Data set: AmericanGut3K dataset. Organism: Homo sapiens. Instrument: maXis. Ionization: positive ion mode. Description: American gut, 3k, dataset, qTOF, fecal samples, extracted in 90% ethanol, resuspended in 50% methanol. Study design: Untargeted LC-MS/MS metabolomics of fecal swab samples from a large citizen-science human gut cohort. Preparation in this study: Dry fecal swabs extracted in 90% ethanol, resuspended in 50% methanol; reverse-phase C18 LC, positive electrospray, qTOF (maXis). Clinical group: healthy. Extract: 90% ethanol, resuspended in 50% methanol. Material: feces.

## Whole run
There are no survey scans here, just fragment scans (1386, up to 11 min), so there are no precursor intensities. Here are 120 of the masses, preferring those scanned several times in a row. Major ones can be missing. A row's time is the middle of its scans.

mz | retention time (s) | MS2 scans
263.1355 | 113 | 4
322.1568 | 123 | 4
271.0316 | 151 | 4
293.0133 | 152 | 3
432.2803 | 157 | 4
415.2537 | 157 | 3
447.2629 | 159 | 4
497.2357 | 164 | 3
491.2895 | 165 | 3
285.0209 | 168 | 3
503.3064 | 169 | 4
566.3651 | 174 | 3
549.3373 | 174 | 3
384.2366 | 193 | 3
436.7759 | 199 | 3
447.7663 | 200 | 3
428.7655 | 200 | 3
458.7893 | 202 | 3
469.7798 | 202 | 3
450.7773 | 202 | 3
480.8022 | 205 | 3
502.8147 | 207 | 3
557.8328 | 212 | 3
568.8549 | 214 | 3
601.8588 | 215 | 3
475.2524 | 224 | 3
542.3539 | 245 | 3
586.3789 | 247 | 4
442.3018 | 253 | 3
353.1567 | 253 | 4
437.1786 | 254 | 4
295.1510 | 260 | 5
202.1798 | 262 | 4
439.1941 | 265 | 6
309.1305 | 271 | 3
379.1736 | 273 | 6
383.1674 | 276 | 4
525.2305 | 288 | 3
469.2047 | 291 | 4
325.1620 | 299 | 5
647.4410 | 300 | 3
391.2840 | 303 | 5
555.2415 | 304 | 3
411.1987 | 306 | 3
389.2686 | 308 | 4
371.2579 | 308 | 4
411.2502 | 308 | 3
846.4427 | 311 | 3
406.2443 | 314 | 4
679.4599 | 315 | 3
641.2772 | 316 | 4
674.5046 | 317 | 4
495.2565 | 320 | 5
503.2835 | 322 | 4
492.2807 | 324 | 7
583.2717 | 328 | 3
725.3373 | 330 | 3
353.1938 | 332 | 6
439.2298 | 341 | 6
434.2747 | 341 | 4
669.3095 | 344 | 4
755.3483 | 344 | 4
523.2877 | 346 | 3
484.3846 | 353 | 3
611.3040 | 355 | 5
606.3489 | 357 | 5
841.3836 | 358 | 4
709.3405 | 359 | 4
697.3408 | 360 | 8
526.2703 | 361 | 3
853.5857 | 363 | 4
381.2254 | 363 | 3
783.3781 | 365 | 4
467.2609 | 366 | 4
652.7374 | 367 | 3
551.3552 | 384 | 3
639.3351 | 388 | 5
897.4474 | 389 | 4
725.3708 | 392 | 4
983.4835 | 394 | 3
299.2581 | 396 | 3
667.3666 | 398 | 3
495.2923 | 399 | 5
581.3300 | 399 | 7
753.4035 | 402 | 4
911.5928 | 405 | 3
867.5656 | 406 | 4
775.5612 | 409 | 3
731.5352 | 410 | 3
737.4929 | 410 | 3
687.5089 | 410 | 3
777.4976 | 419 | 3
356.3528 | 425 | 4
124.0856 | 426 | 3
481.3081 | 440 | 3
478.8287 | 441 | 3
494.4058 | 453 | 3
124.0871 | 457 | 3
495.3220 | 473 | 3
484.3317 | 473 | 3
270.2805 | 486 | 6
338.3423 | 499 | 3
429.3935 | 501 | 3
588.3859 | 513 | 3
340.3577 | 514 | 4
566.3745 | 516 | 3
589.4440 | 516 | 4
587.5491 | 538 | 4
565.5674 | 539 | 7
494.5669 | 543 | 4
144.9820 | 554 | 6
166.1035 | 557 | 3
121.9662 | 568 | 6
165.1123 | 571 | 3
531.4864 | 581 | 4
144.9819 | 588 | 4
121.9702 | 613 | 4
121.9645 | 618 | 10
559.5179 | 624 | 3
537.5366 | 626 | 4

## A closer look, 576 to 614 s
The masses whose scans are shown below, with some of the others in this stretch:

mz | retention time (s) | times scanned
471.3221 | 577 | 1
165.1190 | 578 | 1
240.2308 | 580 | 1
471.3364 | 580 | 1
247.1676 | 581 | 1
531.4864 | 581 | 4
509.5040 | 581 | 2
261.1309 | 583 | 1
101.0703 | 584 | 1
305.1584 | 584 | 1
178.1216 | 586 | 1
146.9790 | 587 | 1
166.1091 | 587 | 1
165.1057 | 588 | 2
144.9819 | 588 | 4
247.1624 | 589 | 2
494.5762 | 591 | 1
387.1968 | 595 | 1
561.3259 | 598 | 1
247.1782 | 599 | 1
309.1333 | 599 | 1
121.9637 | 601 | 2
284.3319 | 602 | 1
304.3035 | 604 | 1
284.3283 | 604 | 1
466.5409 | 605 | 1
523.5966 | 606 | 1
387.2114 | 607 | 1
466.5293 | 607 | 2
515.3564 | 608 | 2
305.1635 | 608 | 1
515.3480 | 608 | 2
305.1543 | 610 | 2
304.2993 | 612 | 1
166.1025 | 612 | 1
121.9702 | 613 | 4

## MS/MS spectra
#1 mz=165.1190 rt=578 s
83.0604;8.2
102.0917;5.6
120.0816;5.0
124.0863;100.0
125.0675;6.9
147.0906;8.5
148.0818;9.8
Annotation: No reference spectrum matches. No formula scored well.

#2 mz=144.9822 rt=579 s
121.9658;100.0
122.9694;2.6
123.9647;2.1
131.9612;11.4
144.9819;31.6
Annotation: Reads as inorganic or metal-containing ion. Confidence 0.80.

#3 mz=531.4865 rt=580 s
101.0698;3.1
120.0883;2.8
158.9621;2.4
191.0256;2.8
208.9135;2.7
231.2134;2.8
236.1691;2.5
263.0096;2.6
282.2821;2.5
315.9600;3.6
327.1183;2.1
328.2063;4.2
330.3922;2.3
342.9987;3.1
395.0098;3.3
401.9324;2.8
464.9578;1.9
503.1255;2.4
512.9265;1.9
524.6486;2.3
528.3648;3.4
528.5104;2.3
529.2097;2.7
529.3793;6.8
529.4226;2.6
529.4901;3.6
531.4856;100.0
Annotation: Best ion formula, uncertain: C32H64N2NaO2+. Another ion of the same compound would help confirm this.

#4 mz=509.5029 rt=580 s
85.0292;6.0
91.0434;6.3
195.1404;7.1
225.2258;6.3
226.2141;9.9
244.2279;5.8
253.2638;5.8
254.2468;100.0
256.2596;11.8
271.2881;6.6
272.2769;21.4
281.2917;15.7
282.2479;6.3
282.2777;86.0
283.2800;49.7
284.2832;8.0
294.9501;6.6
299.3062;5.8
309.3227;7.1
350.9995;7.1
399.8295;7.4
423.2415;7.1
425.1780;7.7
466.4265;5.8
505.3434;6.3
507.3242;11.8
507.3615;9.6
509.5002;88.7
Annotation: Best ion formula, uncertain: C32H65N2O2+. A better scan would help confirm this. Confidence 0.80.

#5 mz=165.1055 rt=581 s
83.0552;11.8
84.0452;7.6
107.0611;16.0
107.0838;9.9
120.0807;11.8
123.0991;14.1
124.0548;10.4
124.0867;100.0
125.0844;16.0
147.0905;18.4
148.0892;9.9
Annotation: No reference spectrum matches. No formula scored well.

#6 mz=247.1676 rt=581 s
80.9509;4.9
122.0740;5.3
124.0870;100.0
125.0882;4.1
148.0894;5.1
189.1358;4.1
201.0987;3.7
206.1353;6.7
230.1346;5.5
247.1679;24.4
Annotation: Best ion formula, uncertain: C12H19N6+. A better scan would help confirm this. Confidence 0.86.

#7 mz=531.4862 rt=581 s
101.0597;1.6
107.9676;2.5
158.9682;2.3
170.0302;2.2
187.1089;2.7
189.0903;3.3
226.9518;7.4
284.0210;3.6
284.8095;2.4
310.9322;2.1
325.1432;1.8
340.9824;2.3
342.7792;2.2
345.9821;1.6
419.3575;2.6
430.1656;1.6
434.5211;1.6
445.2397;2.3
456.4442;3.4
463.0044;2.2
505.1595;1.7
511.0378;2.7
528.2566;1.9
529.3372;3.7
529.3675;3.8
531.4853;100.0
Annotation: The ion is C32H64N2NaO2+. Another ion of the same compound would help confirm this.

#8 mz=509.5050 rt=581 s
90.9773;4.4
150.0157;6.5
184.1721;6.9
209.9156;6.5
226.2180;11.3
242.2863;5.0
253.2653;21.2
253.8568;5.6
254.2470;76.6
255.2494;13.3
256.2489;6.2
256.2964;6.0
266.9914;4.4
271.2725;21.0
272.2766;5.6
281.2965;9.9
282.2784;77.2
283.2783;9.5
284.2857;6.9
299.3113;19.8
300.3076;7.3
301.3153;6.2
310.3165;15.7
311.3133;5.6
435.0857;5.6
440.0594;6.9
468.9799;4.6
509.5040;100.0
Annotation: Best ion formula, uncertain: C32H65N2O2+. A better scan would help confirm this. Confidence 0.78.
Chance of each structure for C32H64N2O2 [M+H]+: 9% N-[2-(tetradecanoylamino)ethyl]hexadecanamide, CCCCCCCCCCCCCCCC(=O)NCCNC(=O)CCCCCCCCCCCCC | 3% N-[4-(tetradecanoylamino)butyl]tetradecanamide, CCCCCCCCCCCCCC(=O)NCCCCNC(=O)CCCCCCCCCCCCC | 88% something else

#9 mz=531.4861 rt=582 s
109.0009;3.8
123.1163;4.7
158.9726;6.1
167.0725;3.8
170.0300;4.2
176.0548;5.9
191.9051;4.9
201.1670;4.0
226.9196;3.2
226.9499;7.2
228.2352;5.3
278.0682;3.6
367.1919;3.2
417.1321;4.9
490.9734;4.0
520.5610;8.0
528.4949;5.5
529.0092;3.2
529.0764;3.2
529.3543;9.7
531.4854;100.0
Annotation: The ion is C32H64N2NaO2+. Another ion of the same compound would help confirm this.

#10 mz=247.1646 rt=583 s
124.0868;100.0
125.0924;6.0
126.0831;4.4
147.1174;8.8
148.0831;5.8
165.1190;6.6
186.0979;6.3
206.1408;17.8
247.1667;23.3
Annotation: The ion is C11H23N2O4+. A better scan would help confirm this.

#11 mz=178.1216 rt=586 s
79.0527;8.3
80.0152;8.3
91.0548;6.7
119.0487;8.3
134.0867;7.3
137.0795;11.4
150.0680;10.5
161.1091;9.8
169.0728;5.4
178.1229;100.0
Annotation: The ion is C11H16NO+. A better scan would help confirm this.

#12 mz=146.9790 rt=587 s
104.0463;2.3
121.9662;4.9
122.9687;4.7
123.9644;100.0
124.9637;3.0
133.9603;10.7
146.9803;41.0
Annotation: Reads as inorganic or metal-containing ion. Confidence 0.80.

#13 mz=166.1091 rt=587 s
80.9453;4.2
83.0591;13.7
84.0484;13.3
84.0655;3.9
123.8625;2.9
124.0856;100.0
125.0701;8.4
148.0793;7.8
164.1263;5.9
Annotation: Best ion formula, uncertain: C7H12N5+. A better scan would help confirm this. Confidence 0.67.
Chance of each structure for C7H11N5 [M+H]+: 13% 2-(4,6-dimethylpyrimidin-2-yl)guanidine, Cc1cc(C)nc(N=C(N)N)n1 | 5% 2-(2,6-dimethylpyrimidin-4-yl)guanidine, Cc1cc(N=C(N)N)nc(C)n1 | 82% something else

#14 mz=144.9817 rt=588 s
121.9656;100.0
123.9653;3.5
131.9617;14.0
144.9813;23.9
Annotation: Reads as inorganic or metal-containing ion. Confidence 0.80.

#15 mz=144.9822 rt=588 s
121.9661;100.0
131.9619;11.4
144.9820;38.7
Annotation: Reads as inorganic or metal-containing ion. Confidence 0.80.

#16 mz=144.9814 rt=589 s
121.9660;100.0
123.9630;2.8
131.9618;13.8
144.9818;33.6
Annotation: Reads as inorganic or metal-containing ion. Confidence 0.80.

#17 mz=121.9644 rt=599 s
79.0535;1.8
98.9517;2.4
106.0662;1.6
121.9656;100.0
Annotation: Reads as inorganic or metal-containing ion. A better scan would help confirm this. Confidence 0.59.

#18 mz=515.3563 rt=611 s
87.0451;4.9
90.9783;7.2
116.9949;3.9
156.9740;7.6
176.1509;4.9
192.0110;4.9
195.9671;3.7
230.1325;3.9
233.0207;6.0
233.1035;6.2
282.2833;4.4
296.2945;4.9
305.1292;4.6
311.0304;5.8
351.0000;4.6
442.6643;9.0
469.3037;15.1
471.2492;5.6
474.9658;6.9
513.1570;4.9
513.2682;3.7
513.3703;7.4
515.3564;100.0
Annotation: Best ion formula, uncertain: C28H51O8+. A better scan would help confirm this.

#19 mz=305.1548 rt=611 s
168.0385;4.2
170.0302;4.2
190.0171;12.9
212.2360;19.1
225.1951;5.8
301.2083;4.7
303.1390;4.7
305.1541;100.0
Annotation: Best ion formula, uncertain: C16H22ClN4+. A better scan would help confirm this.

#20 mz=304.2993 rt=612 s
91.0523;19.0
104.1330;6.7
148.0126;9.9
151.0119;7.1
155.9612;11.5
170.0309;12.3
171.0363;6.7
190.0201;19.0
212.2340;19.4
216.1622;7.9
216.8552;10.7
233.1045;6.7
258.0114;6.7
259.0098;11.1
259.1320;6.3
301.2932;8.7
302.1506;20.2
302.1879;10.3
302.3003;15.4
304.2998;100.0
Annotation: The ion is C21H38N+. A better scan would help confirm this. Much of the strong signal is not assigned to this ion.

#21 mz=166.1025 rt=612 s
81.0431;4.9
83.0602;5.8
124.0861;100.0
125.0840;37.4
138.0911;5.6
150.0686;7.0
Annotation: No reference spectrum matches. No formula scored well.

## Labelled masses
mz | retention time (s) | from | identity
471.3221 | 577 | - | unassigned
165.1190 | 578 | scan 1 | unassigned
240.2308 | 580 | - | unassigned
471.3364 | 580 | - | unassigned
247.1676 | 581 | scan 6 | tentatively C12H19N6+
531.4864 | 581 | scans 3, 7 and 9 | tentatively C32H64N2NaO2+
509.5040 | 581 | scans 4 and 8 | tentatively C32H65N2O2+
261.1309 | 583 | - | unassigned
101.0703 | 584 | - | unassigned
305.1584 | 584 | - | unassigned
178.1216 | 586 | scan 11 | probably C11H16NO+
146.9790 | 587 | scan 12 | probably an inorganic or metal-containing ion
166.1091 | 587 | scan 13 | tentatively C7H12N5+
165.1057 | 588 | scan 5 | unassigned
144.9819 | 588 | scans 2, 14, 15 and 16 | probably an inorganic or metal-containing ion
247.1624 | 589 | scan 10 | probably C11H23N2O4+
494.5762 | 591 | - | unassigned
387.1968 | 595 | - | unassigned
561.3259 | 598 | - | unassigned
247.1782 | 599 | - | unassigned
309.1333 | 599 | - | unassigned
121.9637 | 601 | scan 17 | probably an inorganic or metal-containing ion
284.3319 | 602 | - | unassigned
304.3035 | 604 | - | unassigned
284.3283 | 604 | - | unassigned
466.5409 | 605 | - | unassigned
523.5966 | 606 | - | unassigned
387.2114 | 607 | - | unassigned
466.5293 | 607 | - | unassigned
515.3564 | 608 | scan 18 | tentatively C28H51O8+
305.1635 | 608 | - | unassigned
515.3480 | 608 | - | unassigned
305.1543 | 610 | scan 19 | tentatively C16H22ClN4+
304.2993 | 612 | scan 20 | probably C21H38N+ (the spectrum may be mixed)
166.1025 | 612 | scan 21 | unassigned
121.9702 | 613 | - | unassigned